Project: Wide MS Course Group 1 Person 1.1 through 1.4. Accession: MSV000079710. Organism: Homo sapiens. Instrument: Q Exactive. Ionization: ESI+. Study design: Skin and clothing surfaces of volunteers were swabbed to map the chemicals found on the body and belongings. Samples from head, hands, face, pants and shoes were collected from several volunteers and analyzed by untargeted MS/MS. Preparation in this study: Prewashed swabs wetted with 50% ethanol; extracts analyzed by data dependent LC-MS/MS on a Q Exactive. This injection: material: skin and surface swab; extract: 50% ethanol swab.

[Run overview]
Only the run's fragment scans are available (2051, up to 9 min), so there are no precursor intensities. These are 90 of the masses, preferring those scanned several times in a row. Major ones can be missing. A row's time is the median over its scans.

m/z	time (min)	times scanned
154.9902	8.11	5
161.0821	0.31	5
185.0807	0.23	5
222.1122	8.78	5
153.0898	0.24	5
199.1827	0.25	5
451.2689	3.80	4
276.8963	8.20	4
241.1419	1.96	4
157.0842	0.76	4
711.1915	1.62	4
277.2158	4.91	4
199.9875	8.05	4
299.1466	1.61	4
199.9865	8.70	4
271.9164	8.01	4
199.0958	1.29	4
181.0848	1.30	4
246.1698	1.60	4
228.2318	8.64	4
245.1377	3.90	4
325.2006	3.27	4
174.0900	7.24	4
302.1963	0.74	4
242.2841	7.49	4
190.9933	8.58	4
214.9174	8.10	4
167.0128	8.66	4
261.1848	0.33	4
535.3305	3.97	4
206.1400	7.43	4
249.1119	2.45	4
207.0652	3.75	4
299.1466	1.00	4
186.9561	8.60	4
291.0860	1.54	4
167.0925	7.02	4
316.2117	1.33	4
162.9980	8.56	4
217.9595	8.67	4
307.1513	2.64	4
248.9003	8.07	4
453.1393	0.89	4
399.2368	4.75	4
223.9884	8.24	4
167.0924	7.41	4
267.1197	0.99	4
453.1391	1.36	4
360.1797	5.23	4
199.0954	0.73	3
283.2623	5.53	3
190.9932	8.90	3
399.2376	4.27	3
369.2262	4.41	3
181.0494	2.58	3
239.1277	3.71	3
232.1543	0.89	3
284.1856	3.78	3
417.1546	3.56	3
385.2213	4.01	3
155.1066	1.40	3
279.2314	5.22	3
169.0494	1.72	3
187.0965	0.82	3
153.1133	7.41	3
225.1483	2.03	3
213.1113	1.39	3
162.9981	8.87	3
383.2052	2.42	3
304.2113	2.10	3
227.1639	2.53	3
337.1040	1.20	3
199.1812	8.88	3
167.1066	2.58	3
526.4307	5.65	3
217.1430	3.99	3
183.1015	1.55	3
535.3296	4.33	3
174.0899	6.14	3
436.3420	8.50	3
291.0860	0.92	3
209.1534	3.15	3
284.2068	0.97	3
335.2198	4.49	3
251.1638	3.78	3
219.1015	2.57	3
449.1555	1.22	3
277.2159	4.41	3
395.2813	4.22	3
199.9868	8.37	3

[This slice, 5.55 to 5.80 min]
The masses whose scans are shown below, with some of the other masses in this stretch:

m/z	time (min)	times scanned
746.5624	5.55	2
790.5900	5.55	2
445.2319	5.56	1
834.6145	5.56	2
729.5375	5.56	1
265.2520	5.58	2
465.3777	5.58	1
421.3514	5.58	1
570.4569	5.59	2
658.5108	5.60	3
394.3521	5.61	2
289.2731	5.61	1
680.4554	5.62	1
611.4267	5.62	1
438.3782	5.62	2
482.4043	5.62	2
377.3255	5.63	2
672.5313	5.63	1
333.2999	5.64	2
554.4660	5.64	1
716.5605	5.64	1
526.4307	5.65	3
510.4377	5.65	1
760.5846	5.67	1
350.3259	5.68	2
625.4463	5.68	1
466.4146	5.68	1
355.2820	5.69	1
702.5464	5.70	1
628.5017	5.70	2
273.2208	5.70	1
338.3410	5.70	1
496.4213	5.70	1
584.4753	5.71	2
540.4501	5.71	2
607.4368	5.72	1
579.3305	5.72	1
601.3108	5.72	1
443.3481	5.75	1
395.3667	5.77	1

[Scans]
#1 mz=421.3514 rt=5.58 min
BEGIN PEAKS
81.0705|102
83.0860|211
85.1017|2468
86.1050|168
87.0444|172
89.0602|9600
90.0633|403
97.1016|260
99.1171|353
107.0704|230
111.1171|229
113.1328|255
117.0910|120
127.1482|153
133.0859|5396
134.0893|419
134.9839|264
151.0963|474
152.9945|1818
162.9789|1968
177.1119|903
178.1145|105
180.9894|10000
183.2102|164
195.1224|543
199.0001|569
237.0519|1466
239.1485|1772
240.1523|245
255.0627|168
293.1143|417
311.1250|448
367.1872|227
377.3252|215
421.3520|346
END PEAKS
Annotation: C23H49O6+; most likely C23H48O6 as [M+H]+. No structure assigned. Likely class: Organooxygen compounds.
Peak assignments:
- 85.1017: C6H13+
- 151.0963: C6H15O4+
- 195.1224: C8H19O5+
- 239.1485: C10H23O6+ (loss of C13H26)
- 421.3520: C23H49O6+ precursor

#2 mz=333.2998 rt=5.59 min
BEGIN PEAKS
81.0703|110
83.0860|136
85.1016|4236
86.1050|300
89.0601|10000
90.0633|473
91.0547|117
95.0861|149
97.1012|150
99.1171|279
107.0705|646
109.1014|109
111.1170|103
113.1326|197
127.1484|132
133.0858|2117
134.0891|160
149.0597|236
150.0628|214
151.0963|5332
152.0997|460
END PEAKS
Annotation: [M+H]+ of C19H40O4; a weak lead is 2-[2-(2-tridecoxyethoxy)ethoxy]ethanol, CCCCCCCCCCCCCOCCOCCOCCO or something close to it.
Peak assignments:
- 85.1016: C6H13+
- 107.0705: C4H11O3+
- 151.0963: C6H15O4+ (loss of C13H26)

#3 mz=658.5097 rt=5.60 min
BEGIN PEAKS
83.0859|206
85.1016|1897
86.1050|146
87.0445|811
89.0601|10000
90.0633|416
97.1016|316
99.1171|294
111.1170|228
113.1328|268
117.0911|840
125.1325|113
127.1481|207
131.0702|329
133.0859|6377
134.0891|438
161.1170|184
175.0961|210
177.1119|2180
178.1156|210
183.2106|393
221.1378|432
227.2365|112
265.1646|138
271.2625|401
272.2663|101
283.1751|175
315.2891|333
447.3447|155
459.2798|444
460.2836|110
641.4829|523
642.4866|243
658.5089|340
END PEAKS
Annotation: [M+NH4]+ of C33H68O11; a weak lead is C13-Alcohol-10-ethoxylate, CCCCCCCCCCCCCOCCOCCOCCOCCOCCOCCOCCOCCOCCOCCO or something close to it. Likely class: Organooxygen compounds.
Peak assignments:
- 85.1016: C6H13+
- 87.0445: C4H7O2+
- 89.0601: C4H9O2+
- 117.0911: C6H13O2+
- 133.0859: C6H13O3+
- 177.1119: C8H17O4+
- 221.1378: C10H21O5+
- 271.2625: C17H35O2+
- 459.2798: C20H43O11+ (loss of C13H29N)
- 641.4829: C33H69O11+ (loss of NH3)
- 658.5089: C33H72NO11+ precursor
Ranked candidates for C33H68O11 [M+NH4]+:
- C13-Alcohol-10-ethoxylate, CCCCCCCCCCCCCOCCOCCOCCOCCOCCOCCOCCOCCOCCOCCO (41%)
- CC(C)CCCCCCCCCCOCCOCCOCCOCCOCCOCCOCCOCCOCCOCCO (5%)
- not listed (54%)

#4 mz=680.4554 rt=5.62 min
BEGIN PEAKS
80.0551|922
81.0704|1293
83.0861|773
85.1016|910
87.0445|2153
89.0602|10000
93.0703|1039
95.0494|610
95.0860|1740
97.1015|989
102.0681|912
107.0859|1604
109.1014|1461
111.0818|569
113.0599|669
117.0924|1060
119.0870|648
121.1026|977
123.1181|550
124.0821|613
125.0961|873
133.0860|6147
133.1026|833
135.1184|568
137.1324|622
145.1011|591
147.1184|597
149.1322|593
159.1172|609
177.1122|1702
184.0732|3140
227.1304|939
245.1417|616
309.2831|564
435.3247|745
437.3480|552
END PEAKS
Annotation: Small ions: 159.1172 C12H15+, 149.1322 C11H17+, 145.1011 C11H13+, 137.1324 C10H17+, 133.0860 C6H13O3+, 113.0599 C6H9O2+, 109.1014 C8H13+, 107.0859 C8H11+, 97.1015 C7H13+, 95.0860 C7H11+, 95.0494 C6H7O+, 93.0703 C7H9+, 89.0602 C4H9O2+, 87.0445 C4H7O2+, 85.1016 C6H13+, 83.0861 C6H11+, 81.0704 C6H9+. Commonly read as 133.0860 (polyethylene glycol unit), 89.0602 (polyethylene glycol unit), though other structures fit. Formula: undetermined. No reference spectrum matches.

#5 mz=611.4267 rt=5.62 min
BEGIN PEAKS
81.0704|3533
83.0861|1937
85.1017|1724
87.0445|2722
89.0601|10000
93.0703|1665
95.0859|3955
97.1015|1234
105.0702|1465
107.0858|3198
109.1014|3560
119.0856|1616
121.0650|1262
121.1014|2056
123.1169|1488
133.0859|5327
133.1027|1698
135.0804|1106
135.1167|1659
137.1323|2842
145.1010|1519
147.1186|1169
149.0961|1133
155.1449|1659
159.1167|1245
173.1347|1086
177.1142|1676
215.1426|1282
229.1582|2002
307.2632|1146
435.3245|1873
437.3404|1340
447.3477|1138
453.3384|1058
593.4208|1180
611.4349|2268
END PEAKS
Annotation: Tentative composition C38H59O6+.
Peak assignments:
- 81.0704: C6H9+
- 83.0861: C6H11+
- 85.1017: C6H13+
- 87.0445: C4H7O2+
- 93.0703: C7H9+
- 95.0859: C7H11+
- 97.1015: C7H13+
- 105.0702: C8H9+
- 107.0858: C8H11+
- 109.1014: C8H13+
- 119.0856: C9H11+
- 121.0650: C8H9O+
- 123.1169: C9H15+
- 135.1167: C10H15+
- 137.1323: C10H17+
- 145.1010: C11H13+
- 149.0961: C10H13O+
- 159.1167: C12H15+
- 215.1426: C15H19O+
- 229.1582: C16H21O+
- 307.2632: C20H35O2+
- 435.3245: C30H43O2+ (loss of C8H16O4)
- 437.3404: C30H45O2+ (loss of C8H14O4)
- 447.3477: C28H47O4+ (loss of C10H12O2)
- 453.3384: C30H45O3+ (loss of C8H14O3)
- 593.4208: C38H57O5+ (loss of H2O)
- 611.4349: C38H59O6+ precursor

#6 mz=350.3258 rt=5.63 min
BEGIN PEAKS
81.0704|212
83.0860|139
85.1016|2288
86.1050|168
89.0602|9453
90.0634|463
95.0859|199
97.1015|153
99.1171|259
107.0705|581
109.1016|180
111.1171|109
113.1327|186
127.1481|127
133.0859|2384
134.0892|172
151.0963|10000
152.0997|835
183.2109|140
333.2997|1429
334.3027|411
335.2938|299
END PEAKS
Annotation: Elutes with scan 2, and together they fit one molecule, C19H40O4, as [M+H]+ there and [M+NH4]+ here. [M+NH4]+ of C19H40O4; a weak lead is 2-[2-(2-tridecoxyethoxy)ethoxy]ethanol, CCCCCCCCCCCCCOCCOCCOCCO or something close to it. Likely class: Organooxygen compounds.
Peak assignments:
- 85.1016: C6H13+
- 107.0705: C4H11O3+
- 151.0963: C6H15O4+ (loss of C13H29N)
- 333.2997: C19H41O4+ (loss of NH3)

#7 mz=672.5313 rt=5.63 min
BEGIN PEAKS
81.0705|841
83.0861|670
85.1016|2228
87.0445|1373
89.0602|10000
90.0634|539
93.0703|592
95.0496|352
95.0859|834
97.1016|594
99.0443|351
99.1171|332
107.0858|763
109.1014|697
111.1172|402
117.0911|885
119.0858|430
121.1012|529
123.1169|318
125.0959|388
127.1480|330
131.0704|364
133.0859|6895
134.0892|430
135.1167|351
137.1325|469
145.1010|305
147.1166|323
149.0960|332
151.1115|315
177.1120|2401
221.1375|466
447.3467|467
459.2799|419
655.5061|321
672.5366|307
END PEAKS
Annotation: Small ions: 133.0859 C6H13O3+, 117.0911 C6H13O2+, 109.1014 C8H13+, 107.0858 C8H11+, 97.1016 C7H13+, 95.0859 C7H11+, 93.0703 C7H9+, 89.0602 C4H9O2+, 87.0445 C4H7O2+, 85.1016 C6H13+, 83.0861 C6H11+, 81.0705 C6H9+. Commonly read as 133.0859 (polyethylene glycol unit), 89.0602 (polyethylene glycol unit), though other structures fit. Formula: undetermined. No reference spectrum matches.

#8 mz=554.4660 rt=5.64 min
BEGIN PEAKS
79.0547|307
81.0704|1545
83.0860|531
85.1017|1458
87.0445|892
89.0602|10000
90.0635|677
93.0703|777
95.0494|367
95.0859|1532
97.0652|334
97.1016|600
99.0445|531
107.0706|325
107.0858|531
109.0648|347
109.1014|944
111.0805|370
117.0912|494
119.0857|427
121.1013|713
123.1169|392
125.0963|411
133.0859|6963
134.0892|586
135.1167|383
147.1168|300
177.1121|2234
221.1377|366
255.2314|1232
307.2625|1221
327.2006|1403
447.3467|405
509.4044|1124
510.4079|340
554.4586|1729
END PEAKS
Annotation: Small ions: 133.0859 C6H13O3+, 109.1014 C8H13+, 107.0858 C8H11+, 99.0445 C5H7O2+, 97.1016 C7H13+, 95.0859 C7H11+, 93.0703 C7H9+, 89.0602 C4H9O2+, 87.0445 C4H7O2+, 85.1017 C6H13+, 83.0860 C6H11+, 81.0704 C6H9+. Commonly read as 133.0859 (polyethylene glycol unit), 89.0602 (polyethylene glycol unit), though other structures fit. Formula: undetermined. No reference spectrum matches.

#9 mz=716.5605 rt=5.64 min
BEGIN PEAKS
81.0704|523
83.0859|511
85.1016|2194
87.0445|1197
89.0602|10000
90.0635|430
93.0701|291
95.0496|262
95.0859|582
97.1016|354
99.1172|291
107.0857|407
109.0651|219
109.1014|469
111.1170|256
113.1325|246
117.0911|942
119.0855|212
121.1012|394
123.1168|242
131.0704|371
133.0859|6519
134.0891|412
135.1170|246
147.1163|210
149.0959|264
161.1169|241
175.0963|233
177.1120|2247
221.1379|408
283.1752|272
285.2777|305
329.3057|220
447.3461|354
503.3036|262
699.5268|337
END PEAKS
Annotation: Small ions: 133.0859 C6H13O3+, 117.0911 C6H13O2+, 95.0859 C7H11+, 89.0602 C4H9O2+, 87.0445 C4H7O2+, 85.1016 C6H13+, 83.0859 C6H11+, 81.0704 C6H9+. Commonly read as 133.0859 (polyethylene glycol unit), 89.0602 (polyethylene glycol unit), though other structures fit. Formula: undetermined. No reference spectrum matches.

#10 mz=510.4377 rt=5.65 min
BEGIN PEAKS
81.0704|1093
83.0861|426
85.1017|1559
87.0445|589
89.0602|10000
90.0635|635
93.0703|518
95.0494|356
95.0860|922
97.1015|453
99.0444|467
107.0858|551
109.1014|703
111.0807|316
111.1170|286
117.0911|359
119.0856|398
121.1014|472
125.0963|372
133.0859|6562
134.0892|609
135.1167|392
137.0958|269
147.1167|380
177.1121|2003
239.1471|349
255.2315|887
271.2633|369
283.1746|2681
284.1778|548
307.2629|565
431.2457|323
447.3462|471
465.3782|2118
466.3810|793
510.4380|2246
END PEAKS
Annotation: C27H60NO7+; most likely C27H56O7 as [M+NH4]+. No structure assigned. This scan alone may not settle the call.
Peak assignments:
- 81.0704: C6H9+
- 83.0861: C6H11+
- 85.1017: C6H13+
- 87.0445: C4H7O2+
- 93.0703: C7H9+
- 95.0860: C7H11+
- 97.1015: C7H13+
- 99.0444: C5H7O2+
- 107.0858: C8H11+
- 109.1014: C8H13+
- 255.2315: C16H31O2+
- 283.1746: C12H27O7+
- 465.3782: C25H53O7+ (loss of C2H7N)
- 510.4380: C27H60NO7+ precursor
Ranked candidates for C27H56O7 [M+NH4]+:
- CCCCCCCCCCCCCCCOCCOCCOCCOCCOCCOCCO (37%)
- not listed (63%)

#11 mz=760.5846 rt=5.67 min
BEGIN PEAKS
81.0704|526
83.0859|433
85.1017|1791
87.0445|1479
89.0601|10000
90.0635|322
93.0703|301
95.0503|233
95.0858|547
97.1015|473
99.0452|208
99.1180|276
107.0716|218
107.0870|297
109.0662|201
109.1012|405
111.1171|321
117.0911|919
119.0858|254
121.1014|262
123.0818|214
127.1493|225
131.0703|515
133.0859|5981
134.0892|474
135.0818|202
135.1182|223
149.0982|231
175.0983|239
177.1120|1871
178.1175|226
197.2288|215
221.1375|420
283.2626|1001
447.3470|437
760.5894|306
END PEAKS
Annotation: Small ions: 133.0859 C6H13O3+, 131.0703 C6H11O3+, 117.0911 C6H13O2+, 95.0858 C7H11+, 89.0601 C4H9O2+, 87.0445 C4H7O2+, 85.1017 C6H13+, 81.0704 C6H9+. Commonly read as 133.0859 (polyethylene glycol unit), 89.0601 (polyethylene glycol unit), though other structures fit. Formula: undetermined. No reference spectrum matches.

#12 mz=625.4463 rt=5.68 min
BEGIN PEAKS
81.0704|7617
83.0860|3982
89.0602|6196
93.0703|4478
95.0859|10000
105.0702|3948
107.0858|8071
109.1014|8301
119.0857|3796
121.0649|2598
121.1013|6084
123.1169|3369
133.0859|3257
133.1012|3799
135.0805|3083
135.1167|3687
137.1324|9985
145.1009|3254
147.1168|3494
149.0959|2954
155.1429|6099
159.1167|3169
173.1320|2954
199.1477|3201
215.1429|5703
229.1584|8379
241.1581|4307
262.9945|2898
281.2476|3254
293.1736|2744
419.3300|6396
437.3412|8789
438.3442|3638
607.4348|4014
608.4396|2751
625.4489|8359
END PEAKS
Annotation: Neutral losses: H2O to 607.4348. Small ions: 173.1320 C13H17+, 159.1167 C12H15+, 155.1429 C10H19O+, 149.0959 C10H13O+, 147.1168 C11H15+, 145.1009 C11H13+, 137.1324 C10H17+, 135.1167 C10H15+, 133.1012 C10H13+, 133.0859 C6H13O3+, 123.1169 C9H15+, 121.0649 C8H9O+, 119.0857 C9H11+, 109.1014 C8H13+, 107.0858 C8H11+, 105.0702 C8H9+, 95.0859 C7H11+, 93.0703 C7H9+, 89.0602 C4H9O2+, 83.0860 C6H11+, 81.0704 C6H9+. Commonly read as 133.0859 (polyethylene glycol unit), 89.0602 (polyethylene glycol unit), though other structures fit. Formula: undetermined. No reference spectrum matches.

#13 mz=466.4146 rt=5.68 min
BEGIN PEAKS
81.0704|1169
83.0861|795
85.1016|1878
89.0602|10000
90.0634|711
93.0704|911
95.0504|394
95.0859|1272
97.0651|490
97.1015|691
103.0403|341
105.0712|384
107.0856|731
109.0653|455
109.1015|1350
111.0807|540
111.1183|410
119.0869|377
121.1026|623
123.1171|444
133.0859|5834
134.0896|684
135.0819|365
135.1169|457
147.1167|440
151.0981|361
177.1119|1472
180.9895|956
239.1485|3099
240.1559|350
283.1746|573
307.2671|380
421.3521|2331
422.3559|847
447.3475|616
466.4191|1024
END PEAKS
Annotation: Small ions: 133.0859 C6H13O3+, 111.0807 C7H11O+, 109.1015 C8H13+, 107.0856 C8H11+, 97.1015 C7H13+, 95.0859 C7H11+, 93.0704 C7H9+, 89.0602 C4H9O2+, 85.1016 C6H13+, 83.0861 C6H11+, 81.0704 C6H9+. Commonly read as 133.0859 (polyethylene glycol unit), 89.0602 (polyethylene glycol unit), though other structures fit. Formula: undetermined. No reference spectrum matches.

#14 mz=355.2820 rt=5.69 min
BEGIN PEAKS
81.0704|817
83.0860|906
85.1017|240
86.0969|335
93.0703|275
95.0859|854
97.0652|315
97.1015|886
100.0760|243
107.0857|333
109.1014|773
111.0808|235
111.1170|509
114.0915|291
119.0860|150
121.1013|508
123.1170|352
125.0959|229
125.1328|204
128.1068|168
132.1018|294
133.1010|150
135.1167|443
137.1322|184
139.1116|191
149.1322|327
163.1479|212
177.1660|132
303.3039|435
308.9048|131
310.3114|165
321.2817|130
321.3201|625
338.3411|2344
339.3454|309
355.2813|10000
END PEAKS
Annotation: Comes out with scan 2, and together they fit one molecule, C19H40O4, as [M+H]+ there and [M+Na]+ here. From this scan alone: Small ions: 149.1322 C11H17+, 139.1116 C9H15O+, 137.1322 C10H17+, 135.1167 C10H15+, 133.1010 C10H13+, 132.1018 C6H14NO2+, 128.1068 C7H14NO+, 125.1328 C9H17+, 123.1170 C9H15+, 119.0860 C9H11+, 114.0915 C6H12NO+, 111.1170 C8H15+, 111.0808 C7H11O+, 109.1014 C8H13+, 107.0857 C8H11+, 100.0760 C5H10NO+, 97.1015 C7H13+, 97.0652 C6H9O+, 95.0859 C7H11+, 93.0703 C7H9+, 86.0969 C5H12N+, 85.1017 C6H13+, 83.0860 C6H11+, 81.0704 C6H9+. Formula: undetermined. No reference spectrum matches.

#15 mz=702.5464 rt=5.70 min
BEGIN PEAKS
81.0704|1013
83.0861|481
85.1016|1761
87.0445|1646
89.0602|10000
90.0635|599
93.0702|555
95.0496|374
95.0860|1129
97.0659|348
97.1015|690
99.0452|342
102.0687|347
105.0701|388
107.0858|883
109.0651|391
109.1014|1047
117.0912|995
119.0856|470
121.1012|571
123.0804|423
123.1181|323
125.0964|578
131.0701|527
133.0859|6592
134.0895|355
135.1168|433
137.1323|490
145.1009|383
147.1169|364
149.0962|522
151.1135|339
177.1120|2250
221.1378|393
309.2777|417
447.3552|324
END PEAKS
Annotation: Small ions: 149.0962 C10H13O+, 133.0859 C6H13O3+, 131.0701 C6H11O3+, 117.0912 C6H13O2+, 109.1014 C8H13+, 107.0858 C8H11+, 97.1015 C7H13+, 95.0860 C7H11+, 93.0702 C7H9+, 89.0602 C4H9O2+, 87.0445 C4H7O2+, 85.1016 C6H13+, 81.0704 C6H9+. Commonly read as 133.0859 (polyethylene glycol unit), 89.0602 (polyethylene glycol unit), though other structures fit. Formula: undetermined. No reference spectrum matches.

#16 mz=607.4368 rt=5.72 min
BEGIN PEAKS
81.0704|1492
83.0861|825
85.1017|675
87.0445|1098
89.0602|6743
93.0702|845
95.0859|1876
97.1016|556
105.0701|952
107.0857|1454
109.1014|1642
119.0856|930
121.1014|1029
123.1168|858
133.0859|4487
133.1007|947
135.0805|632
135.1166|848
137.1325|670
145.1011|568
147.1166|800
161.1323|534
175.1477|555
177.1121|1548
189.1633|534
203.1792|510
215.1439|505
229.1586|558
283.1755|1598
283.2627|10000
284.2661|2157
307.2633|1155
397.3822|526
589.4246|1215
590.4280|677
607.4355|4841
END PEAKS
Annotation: Small ions: 161.1323 C12H17+, 147.1166 C11H15+, 145.1011 C11H13+, 137.1325 C10H17+, 135.1166 C10H15+, 133.1007 C10H13+, 133.0859 C6H13O3+, 123.1168 C9H15+, 119.0856 C9H11+, 109.1014 C8H13+, 107.0857 C8H11+, 105.0701 C8H9+, 97.1016 C7H13+, 95.0859 C7H11+, 93.0702 C7H9+, 89.0602 C4H9O2+, 87.0445 C4H7O2+, 85.1017 C6H13+, 83.0861 C6H11+, 81.0704 C6H9+. Commonly read as 133.0859 (polyethylene glycol unit), 89.0602 (polyethylene glycol unit), though other structures fit. Formula: undetermined. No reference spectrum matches.

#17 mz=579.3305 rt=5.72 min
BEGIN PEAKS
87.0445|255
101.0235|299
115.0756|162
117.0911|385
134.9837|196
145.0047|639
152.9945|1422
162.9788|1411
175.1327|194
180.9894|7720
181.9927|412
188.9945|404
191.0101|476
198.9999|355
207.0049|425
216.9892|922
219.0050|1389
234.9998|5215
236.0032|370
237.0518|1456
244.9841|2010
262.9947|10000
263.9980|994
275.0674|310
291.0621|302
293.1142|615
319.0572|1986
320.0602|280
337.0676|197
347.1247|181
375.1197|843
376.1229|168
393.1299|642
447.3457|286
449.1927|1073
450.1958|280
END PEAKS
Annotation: Tentative composition C28H52O10P+.
Peak assignments:
- 145.0047: C5H6O3P+
- 152.9945: C3H6O5P+
- 162.9788: C4H4O5P+
- 180.9894: C4H6O6P+
- 188.9945: C6H6O5P+
- 191.0101: C6H8O5P+
- 207.0049: C6H8O6P+
- 216.9892: C7H6O6P+
- 219.0050: C7H8O6P+
- 234.9998: C7H8O7P+
- 237.0518: C8H14O6P+
- 244.9841: C8H6O7P+
- 262.9947: C8H8O8P+
- 293.1142: C12H22O6P+
- 393.1299: C16H26O9P+ (loss of C12H26O)
- 449.1927: C20H34O9P+ (loss of C8H18O)

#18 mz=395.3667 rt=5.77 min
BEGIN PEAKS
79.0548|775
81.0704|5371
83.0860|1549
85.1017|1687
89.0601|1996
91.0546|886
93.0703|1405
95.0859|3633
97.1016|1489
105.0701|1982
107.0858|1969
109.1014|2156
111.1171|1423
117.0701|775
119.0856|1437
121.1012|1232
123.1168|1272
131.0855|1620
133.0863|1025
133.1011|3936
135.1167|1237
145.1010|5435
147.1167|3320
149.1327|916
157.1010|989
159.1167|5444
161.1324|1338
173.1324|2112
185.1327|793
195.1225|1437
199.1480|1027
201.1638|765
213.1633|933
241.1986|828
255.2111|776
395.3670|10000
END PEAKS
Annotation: Tentative composition C29H47+. Likely class: Steroids and steroid derivatives.
Peak assignments:
- 79.0548: C6H7+
- 81.0704: C6H9+
- 83.0860: C6H11+
- 85.1017: C6H13+
- 91.0546: C7H7+
- 93.0703: C7H9+
- 95.0859: C7H11+
- 97.1016: C7H13+
- 105.0701: C8H9+
- 107.0858: C8H11+
- 109.1014: C8H13+
- 111.1171: C8H15+
- 117.0701: C9H9+
- 119.0856: C9H11+
- 123.1168: C9H15+
- 131.0855: C10H11+
- 133.1011: C10H13+
- 135.1167: C10H15+
- 145.1010: C11H13+
- 147.1167: C11H15+
- 149.1327: C11H17+
- 157.1010: C12H13+
- 159.1167: C12H15+
- 161.1324: C12H17+
- 173.1324: C13H17+
- 185.1327: C14H17+
- 199.1480: C15H19+ (loss of C14H28)
- 201.1638: C15H21+ (loss of C14H26)
- 213.1633: C16H21+ (loss of C13H26)
- 255.2111: C19H27+ (loss of C10H20)
- 395.3670: C29H47+ precursor
Ranked candidates:
- Ikshusterol, CCC(CCC(C)C1CCC2C3C(O)C=C4CC(O)CCC4(C)C3CCC12C)C(C)C as [M+H-2H2O]+ (19%)
- Stigmast-4-ene-3,6-diol, CCC(CCC(C)C1CCC2C3CC(O)C4=CC(O)CCC4(C)C3CCC12C)C(C)C as [M+H-2H2O]+ (4%)
- CCC(CCC(C)C1CCC2C3C=CC4=CC=CCC4(C)C3CCC12C)C(C)C as [M+H]+ (4%)
- not listed (73%)

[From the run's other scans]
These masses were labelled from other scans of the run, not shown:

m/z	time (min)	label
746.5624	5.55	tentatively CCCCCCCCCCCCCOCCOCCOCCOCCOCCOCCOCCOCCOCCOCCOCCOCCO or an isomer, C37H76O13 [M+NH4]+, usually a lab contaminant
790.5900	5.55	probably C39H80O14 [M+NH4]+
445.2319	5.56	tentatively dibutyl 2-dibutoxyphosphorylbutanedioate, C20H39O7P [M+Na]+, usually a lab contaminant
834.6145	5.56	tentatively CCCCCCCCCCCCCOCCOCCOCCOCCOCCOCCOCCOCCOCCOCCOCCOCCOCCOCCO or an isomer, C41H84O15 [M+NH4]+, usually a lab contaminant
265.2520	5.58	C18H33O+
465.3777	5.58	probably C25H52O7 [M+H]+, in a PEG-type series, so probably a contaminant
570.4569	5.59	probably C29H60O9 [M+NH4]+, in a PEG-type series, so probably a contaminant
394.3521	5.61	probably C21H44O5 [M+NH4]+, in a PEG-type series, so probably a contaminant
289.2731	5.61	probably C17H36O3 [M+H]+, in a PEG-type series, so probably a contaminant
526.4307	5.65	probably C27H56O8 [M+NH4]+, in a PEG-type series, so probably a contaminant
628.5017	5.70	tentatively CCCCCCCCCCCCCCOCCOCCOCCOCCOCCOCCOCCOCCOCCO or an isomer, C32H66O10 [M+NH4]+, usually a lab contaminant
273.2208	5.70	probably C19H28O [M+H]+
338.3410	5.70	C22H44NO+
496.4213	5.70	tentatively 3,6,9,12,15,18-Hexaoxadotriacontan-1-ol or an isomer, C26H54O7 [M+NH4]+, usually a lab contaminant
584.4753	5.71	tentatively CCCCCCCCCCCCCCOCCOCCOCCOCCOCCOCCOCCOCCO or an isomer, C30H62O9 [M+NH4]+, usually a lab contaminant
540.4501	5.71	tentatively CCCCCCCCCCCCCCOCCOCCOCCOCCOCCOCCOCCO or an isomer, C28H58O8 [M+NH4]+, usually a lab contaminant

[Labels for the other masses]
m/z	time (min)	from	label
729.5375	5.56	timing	probably [M+H]+ of the molecule that gives 746.5624 (C37H76O13), usually a lab contaminant
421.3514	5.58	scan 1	probably C23H48O6 [M+H]+, in a PEG-type series, so probably a contaminant
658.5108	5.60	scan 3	tentatively C13-Alcohol-10-ethoxylate or an isomer, C33H68O11 [M+NH4]+, usually a lab contaminant
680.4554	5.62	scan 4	unknown
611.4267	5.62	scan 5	tentatively C38H59O6+
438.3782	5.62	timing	probably [M+NH4]+ of the molecule that gives 421.3514 (C23H48O6), in a PEG-type series, so probably a contaminant
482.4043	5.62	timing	probably [M+NH4]+ of the molecule that gives 465.3777 (C25H52O7), in a PEG-type series, so probably a contaminant
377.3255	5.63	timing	probably [M+H]+ of the molecule that gives 394.3521 (C21H44O5), in a PEG-type series, so probably a contaminant
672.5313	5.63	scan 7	unknown
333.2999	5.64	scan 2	tentatively 2-[2-(2-tridecoxyethoxy)ethoxy]ethanol or an isomer, C19H40O4 [M+H]+, usually a lab contaminant
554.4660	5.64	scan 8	unknown
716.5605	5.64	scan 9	unknown
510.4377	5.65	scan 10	probably C27H56O7 [M+NH4]+
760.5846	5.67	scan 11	unknown
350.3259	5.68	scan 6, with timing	probably [M+NH4]+ of the molecule that gives 333.2999 (tentatively 2-[2-(2-tridecoxyethoxy)ethoxy]ethanol or an isomer), usually a lab contaminant
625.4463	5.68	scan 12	unknown
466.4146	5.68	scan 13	unknown
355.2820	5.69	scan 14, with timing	probably [M+Na]+ of the molecule that gives 333.2999 (tentatively 2-[2-(2-tridecoxyethoxy)ethoxy]ethanol or an isomer), usually a lab contaminant
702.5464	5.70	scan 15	unknown
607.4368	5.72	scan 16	unknown
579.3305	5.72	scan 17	tentatively C28H52O10P+
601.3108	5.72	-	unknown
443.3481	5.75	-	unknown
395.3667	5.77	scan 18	tentatively C29H47+

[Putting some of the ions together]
- At 5.55 min, 2 masses probably come from one molecule, tentatively CCCCCCCCCCCCCOCCOCCOCCOCCOCCOCCOCCOCCOCCOCCOCCOCCO or an isomer (C37H76O13), usually a lab contaminant: 746.5624 [M+NH4]+ and 729.5375 [M+H]+.
- At 5.58 min, 2 masses probably come from one molecule, C25H52O7, in a PEG-type series, so probably a contaminant: 465.3777 [M+H]+ and 482.4043 [M+NH4]+.
- At 5.58 min, 2 masses probably come from one molecule, C23H48O6, in a PEG-type series, so probably a contaminant: 421.3514 [M+H]+ and 438.3782 [M+NH4]+.
- At 5.61 min, 2 masses probably come from one molecule, C21H44O5, in a PEG-type series, so probably a contaminant: 394.3521 [M+NH4]+ and 377.3255 [M+H]+.
- At 5.64 min, 3 masses probably come from one molecule, tentatively 2-[2-(2-tridecoxyethoxy)ethoxy]ethanol or an isomer (C19H40O4), usually a lab contaminant: 333.2999 [M+H]+, 355.2820 [M+Na]+ and 350.3259 [M+NH4]+.